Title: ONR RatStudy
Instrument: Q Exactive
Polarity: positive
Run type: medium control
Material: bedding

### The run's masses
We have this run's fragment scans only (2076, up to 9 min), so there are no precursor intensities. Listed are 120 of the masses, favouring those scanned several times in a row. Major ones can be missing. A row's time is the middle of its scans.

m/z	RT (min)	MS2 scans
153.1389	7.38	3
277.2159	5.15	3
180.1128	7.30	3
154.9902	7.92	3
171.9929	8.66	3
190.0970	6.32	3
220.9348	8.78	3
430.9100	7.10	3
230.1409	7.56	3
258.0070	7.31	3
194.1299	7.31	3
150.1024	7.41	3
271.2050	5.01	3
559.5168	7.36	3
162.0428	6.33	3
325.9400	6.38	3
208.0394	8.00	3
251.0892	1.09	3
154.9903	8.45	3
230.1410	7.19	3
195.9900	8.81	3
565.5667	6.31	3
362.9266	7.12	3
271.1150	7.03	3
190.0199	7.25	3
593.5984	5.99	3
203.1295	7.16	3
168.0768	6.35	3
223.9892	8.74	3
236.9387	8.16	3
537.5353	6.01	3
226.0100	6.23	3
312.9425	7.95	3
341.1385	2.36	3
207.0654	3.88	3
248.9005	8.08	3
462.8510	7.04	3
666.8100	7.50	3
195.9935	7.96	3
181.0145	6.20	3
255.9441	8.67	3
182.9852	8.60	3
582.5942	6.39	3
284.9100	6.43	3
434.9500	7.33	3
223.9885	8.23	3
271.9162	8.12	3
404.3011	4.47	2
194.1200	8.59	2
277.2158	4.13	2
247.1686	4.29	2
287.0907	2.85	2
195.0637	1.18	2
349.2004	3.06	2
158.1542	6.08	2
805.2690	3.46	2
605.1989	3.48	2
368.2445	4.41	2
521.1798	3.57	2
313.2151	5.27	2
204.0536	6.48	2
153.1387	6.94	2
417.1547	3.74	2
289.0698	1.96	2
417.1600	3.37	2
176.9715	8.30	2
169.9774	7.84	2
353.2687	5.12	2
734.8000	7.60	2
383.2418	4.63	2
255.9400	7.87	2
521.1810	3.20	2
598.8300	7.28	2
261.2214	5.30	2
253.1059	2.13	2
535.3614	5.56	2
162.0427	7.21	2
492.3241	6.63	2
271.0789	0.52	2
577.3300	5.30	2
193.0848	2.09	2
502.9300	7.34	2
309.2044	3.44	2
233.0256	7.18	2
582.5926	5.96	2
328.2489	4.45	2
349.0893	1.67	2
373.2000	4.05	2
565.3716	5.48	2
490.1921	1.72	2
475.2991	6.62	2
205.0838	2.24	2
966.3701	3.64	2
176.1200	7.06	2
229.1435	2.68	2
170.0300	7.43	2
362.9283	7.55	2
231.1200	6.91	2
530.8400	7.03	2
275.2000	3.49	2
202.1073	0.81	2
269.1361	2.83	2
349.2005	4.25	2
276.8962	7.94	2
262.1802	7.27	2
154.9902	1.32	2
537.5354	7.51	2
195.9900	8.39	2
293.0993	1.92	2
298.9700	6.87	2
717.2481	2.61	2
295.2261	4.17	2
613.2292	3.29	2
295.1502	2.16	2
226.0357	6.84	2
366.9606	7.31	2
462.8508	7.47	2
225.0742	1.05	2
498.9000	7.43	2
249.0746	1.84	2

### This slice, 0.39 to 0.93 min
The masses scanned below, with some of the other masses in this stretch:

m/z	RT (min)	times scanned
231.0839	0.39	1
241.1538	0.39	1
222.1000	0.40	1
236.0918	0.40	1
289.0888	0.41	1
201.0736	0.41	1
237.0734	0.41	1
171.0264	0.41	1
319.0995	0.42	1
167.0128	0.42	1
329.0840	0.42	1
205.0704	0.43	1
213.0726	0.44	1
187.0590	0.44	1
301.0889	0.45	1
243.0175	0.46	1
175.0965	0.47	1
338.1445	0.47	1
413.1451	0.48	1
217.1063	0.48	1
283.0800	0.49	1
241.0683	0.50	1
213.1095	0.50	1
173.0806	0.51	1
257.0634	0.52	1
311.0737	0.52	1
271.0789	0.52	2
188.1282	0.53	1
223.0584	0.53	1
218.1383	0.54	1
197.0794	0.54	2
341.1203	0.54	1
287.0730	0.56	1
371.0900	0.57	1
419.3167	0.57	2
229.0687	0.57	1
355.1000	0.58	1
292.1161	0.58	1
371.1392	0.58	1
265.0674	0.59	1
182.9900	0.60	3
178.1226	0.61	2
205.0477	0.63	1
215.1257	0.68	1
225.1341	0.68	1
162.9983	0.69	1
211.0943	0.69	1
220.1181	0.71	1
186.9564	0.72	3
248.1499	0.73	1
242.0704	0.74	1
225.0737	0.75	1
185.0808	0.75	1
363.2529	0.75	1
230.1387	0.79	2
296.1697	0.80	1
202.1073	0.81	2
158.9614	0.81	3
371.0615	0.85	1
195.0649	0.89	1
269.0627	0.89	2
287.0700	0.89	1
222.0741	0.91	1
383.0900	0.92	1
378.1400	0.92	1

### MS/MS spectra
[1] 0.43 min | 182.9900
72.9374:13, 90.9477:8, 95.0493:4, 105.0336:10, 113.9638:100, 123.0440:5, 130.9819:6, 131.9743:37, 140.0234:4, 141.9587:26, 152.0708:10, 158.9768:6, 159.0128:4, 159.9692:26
Reads as inorganic or metal-containing ion.

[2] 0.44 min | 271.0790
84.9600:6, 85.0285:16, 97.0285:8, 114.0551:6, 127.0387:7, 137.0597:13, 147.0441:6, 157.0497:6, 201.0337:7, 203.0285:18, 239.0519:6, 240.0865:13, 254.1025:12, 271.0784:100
Neutral losses: CH4O to 239.0519. Low-mass fragments fit 114.0551 C5H8NO2+, 85.0285 C4H5O2+.

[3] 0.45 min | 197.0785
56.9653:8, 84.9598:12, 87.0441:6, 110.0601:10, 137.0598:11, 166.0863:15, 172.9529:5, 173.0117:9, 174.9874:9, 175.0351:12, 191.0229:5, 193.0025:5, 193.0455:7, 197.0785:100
The ion is C8H14NaO4+. This ion alone may not settle the call.

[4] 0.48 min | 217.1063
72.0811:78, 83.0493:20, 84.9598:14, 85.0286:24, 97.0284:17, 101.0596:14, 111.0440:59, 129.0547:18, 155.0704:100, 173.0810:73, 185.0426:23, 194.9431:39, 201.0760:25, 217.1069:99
Tentative composition C9H14N4NaO+.

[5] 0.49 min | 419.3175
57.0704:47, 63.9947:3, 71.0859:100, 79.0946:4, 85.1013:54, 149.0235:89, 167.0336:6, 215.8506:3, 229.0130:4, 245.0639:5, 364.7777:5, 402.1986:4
Ion C26H43O4+, likely [M+H]+ of C26H42O4; structure open.
Peak formulas, by exact mass:
- 167.0336 = C8H7O4+
- 149.0235 = C8H5O3+
- 85.1013 = C6H13+
- 71.0859 = C5H11+
- 57.0704 = C4H9+

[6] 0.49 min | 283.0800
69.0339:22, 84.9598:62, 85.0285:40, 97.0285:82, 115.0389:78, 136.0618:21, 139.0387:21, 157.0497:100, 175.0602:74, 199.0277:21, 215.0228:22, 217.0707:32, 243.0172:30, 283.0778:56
Ranked ion formulas (unconfirmed): C13H15O7+, score 0.69. Top candidate: [M+H]+ of C13H14O7. If C13H15O7+: assigned product ions: 217.0707 C9H13O6+, 175.0602 C7H11O5+, 157.0497 C7H9O4+, 139.0387 C7H7O3+, 115.0389 C5H7O3+, 97.0285 C5H5O2+, 85.0285 C4H5O2+, 69.0339 C4H5O+.

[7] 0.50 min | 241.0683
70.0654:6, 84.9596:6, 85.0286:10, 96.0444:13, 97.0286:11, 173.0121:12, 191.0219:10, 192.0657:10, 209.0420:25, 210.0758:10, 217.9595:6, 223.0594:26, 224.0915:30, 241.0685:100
Neutral losses: CH4O to 209.0420. Low-mass fragments fit 85.0286 C4H5O2+, 70.0654 C4H8N+. Possible markers: 70.0654 (proline immonium).

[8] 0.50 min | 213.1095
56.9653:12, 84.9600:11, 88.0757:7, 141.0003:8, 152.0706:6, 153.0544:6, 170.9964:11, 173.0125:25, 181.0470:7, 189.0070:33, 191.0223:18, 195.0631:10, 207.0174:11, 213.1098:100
Low-mass fragments fit 88.0757 C4H10NO+.

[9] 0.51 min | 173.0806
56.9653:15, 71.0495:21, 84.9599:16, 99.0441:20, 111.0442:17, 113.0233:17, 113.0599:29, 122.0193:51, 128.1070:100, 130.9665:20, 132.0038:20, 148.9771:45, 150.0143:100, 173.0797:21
Tentative composition C8H13O4+. Possibly formed in the source. Much of the strong signal is not assigned to this ion.

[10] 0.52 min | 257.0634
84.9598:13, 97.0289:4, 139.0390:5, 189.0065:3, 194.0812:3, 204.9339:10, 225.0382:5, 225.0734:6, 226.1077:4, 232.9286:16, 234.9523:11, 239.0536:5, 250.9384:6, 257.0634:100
Neutral losses: H2O to 239.0536, CH4O to 225.0382. Low-mass fragments fit 97.0289 C5H5O2+.

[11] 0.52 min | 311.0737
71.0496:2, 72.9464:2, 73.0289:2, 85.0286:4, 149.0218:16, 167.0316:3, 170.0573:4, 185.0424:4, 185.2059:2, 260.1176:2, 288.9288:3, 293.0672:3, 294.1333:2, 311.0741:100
Ion C12H16NaO8+, likely [M+Na]+ of C12H16O8; structure open.
Peak formulas, by exact mass:
- 311.0741 = C12H16NaO8+ precursor
- 185.0424 = C6H10NaO5+
- 170.0573 = C8H10O4+•
- 167.0316 = C6H8NaO4+
- 149.0218 = C6H6NaO3+
- 85.0286 = C4H5O2+
- 73.0289 = C3H5O2+
- 71.0496 = C4H7O+

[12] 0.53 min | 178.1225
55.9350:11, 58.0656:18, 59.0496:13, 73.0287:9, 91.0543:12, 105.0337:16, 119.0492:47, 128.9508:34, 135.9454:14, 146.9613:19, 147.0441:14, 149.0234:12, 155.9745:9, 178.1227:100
[M]+ of C11H16NO; best candidate, uncertain: trimethyl(phenacyl)azanium, C[N+](C)(C)CC(=O)c1ccccc1.

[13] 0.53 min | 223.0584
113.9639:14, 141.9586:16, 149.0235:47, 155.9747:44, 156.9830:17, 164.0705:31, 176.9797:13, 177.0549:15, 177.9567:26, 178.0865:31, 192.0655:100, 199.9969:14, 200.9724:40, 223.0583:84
Not annotated.

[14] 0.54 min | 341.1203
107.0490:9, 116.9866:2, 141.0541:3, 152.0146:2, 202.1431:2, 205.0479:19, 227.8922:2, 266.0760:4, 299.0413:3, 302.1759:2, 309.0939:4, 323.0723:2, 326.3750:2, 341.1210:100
Ion C14H22NaO8+, likely [M+Na]+ of C14H22O8; structure open.
Peak formulas, by exact mass:
- 341.1210 = C14H22NaO8+ precursor
- 309.0939 = C13H18NaO7+ loss of CH4O
- 266.0760 = C11H15NaO6+•
- 205.0479 = C9H10NaO4+
- 141.0541 = C7H9O3+
- 107.0490 = C7H7O+

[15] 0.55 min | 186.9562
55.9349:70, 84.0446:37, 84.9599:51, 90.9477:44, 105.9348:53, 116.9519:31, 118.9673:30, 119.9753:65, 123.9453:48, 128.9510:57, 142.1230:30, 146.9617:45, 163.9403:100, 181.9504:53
Reads as inorganic or metal-containing ion.

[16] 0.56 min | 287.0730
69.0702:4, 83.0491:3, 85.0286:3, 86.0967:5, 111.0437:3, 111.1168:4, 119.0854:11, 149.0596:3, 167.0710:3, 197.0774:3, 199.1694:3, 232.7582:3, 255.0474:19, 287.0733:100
Neutral losses: CH4O to 255.0474. Low-mass fragments fit 119.0854 C9H11+, 86.0967 C5H12N+, 85.0286 C4H5O2+, 69.0702 C5H9+. Possible markers: 86.0967 (leucine or isoleucine immonium).

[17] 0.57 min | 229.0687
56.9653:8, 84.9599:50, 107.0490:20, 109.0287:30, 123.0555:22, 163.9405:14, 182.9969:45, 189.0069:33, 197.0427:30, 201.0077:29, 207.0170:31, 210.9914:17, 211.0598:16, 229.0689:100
Tentative composition C8H14NaO6+. This spectrum alone may not be enough to confirm it.

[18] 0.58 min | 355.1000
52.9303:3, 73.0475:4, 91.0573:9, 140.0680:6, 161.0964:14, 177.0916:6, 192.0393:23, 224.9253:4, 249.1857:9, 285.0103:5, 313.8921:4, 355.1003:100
Tentative composition C14H20NaO9+. This scan alone may not settle the call.

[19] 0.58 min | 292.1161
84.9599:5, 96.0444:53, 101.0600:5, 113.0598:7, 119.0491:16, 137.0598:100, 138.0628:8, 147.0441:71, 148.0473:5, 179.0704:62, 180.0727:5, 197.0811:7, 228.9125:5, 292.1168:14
Tentative composition C15H18NO5+.
Peak formulas, by exact mass:
- 292.1168 = C15H18NO5+ precursor
- 197.0811 = C10H13O4+ loss of C5H5NO
- 179.0704 = C10H11O3+
- 147.0441 = C9H7O2+
- 137.0598 = C8H9O2+
- 119.0491 = C8H7O+
- 113.0598 = C6H9O2+
- 101.0600 = C5H9O2+
- 96.0444 = C5H6NO+

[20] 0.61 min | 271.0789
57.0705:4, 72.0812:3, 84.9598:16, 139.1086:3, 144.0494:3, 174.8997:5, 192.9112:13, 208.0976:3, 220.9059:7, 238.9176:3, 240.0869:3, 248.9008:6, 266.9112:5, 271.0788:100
Tentative composition C11H12N4NaO3+. This ion alone may not settle the call.

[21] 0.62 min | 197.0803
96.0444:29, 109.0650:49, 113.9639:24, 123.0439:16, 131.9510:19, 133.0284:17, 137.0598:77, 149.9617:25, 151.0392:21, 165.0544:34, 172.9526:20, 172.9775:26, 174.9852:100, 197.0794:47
Tentative composition C10H13O4+. This scan alone may not settle the call.

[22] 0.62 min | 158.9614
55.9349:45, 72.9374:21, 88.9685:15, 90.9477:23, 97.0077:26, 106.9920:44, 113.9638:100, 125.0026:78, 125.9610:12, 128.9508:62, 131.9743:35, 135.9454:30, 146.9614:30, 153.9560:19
Reads as salt cluster ion.

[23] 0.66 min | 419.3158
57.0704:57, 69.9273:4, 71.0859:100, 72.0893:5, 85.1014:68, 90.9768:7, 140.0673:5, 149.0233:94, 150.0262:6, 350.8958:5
Ion C26H43O4+, likely [M+H]+ of C26H42O4; structure open. Class: Benzene and substituted derivatives.
Peak formulas, by exact mass:
- 149.0233 = C8H5O3+
- 85.1014 = C6H13+
- 71.0859 = C5H11+
- 57.0704 = C4H9+

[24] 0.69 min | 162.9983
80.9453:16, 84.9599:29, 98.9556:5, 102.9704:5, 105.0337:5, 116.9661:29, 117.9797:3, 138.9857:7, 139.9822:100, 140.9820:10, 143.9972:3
Reads as inorganic or metal-containing ion.

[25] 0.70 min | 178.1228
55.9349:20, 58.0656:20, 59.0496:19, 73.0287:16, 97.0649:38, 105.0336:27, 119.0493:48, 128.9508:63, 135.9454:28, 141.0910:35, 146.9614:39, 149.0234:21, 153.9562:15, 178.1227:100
The ion is C11H16NO+. Much of the strong signal is not assigned to this ion.

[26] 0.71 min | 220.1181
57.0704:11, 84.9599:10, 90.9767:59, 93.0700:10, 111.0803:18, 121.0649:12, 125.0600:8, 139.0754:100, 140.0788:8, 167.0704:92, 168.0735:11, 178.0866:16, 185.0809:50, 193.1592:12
Ion C9H18NO5+, likely [M+NH4]+ of C9H14O5; structure open.
Peak formulas, by exact mass:
- 185.0809 = C9H13O4+ loss of H2O + NH3
- 167.0704 = C9H11O3+ loss of 2 H2O + NH3
- 139.0754 = C8H11O2+
- 125.0600 = C7H9O2+
- 121.0649 = C8H9O+
- 111.0803 = C7H11O+
- 93.0700 = C7H9+
- 57.0704 = C4H9+

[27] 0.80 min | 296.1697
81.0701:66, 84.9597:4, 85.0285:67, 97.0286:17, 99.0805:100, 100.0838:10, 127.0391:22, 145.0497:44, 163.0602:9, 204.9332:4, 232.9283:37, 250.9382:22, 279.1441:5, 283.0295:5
Ion C12H26NO7+, likely [M+NH4]+ of C12H22O7; structure open. Class: Organooxygen compounds.
Peak formulas, by exact mass:
- 279.1441 = C12H23O7+ loss of NH3
- 163.0602 = C6H11O5+
- 145.0497 = C6H9O4+
- 127.0391 = C6H7O3+
- 99.0805 = C6H11O+
- 97.0286 = C5H5O2+
- 85.0285 = C4H5O2+
- 81.0701 = C6H9+
Possible structures for C12H22O7 [M+NH4]+ (probability):
- OCC1OC(OC2CCC(O)CC2)C(O)C(O)C1O, p=0.06
- OCC1OC(OC2CCCCC2O)C(O)C(O)C1O (in silico), p=0.04
- something else, p=0.90

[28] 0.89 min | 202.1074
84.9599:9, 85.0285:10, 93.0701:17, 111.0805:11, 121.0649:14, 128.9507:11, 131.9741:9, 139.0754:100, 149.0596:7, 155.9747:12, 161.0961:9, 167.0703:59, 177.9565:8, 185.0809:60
Ion C9H16NO4+, likely [M+NH4]+ of C9H12O4; structure open.
Peak formulas, by exact mass:
- 185.0809 = C9H13O4+ loss of NH3
- 167.0703 = C9H11O3+ loss of H2O + NH3
- 149.0596 = C9H9O2+ loss of 2 H2O + NH3
- 139.0754 = C8H11O2+ loss of CH5NO2
- 121.0649 = C8H9O+
- 111.0805 = C7H11O+ loss of C2H5NO3
- 93.0701 = C7H9+
- 85.0285 = C4H5O2+
Possible structures for C9H12O4 [M+NH4]+ (probability):
- 6-(5-oxooxolan-2-yl)oxan-2-one, O=C1CCCC(C2CCC(=O)O2)O1, p=0.07
- CC1(C2CCC(=O)O2)CCC(=O)O1 (in silico), p=0.03
- something else, p=0.90

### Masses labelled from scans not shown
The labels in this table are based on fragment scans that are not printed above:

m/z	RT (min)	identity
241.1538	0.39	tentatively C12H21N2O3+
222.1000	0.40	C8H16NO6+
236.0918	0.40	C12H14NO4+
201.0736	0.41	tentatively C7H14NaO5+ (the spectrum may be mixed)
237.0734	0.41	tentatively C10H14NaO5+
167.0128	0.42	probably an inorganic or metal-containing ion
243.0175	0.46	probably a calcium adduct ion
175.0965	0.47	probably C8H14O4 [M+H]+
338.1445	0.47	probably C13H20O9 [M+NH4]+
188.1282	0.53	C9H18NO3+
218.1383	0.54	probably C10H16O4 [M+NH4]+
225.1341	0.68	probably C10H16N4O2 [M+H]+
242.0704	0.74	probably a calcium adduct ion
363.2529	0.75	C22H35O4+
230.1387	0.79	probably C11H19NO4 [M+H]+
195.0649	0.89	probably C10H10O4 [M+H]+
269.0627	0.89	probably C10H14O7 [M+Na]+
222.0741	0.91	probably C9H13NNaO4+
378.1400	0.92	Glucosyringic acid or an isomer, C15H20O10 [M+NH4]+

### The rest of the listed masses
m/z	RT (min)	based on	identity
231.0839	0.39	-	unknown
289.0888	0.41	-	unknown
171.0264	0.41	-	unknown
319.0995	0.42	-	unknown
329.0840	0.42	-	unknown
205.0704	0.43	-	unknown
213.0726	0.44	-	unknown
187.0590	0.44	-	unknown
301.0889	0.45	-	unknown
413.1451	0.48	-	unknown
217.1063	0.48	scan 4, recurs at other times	tentatively C9H14N4NaO+ (perhaps background, or a peak's tail)
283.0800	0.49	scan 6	unknown
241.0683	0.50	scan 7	unknown
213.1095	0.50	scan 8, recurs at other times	unknown (perhaps background, or a peak's tail)
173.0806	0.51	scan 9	tentatively C8H13O4+ (the spectrum may be mixed)
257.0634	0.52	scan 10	unknown
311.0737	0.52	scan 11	probably C12H16O8 [M+Na]+
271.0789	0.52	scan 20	tentatively C11H12N4NaO3+
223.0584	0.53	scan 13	unknown
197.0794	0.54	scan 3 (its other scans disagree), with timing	probably [M+Na]+ of the molecule that gives 175.0965 (C8H14O4)
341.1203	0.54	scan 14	probably C14H22O8 [M+Na]+
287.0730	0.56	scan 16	unknown
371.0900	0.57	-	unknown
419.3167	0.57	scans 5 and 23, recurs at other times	probably C26H42O4 [M+H]+ (perhaps background, or a peak's tail)
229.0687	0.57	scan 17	tentatively C8H14NaO6+
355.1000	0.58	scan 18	tentatively C14H20NaO9+
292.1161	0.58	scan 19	tentatively C15H18NO5+
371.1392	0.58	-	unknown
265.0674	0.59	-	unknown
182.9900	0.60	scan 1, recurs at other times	probably an inorganic or metal-containing ion (perhaps background, or a peak's tail)
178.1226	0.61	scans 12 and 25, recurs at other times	tentatively trimethyl(phenacyl)azanium, C11H16NO [M]+ (perhaps background, or a peak's tail)
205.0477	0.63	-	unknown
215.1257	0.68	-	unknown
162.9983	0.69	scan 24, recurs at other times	probably an inorganic or metal-containing ion (perhaps background, or a peak's tail)
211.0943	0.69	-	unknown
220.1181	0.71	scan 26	probably C9H14O5 [M+NH4]+
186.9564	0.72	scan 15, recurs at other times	probably an inorganic or metal-containing ion (perhaps background, or a peak's tail)
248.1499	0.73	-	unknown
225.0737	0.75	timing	probably [M+Na]+ of the molecule that gives 220.1181 (C9H14O5)
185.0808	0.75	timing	probably [M+H]+ of the molecule that gives 202.1073 (C9H12O4)
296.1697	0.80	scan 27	probably C12H22O7 [M+NH4]+
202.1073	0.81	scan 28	probably C9H12O4 [M+NH4]+
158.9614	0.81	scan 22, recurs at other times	probably a salt cluster ion (perhaps background, or a peak's tail)
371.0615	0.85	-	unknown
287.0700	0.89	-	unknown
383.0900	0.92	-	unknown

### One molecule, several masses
- At 0.47 min, 2 masses probably come from one molecule, C8H14O4: 175.0965 [M+H]+ and 197.0794 [M+Na]+.
- At 0.71 min, 2 masses probably come from one molecule, C9H14O5: 220.1181 [M+NH4]+ and 225.0737 [M+Na]+.
- At 0.81 min, 2 masses probably come from one molecule, C9H12O4: 202.1073 [M+NH4]+ and 185.0808 [M+H]+.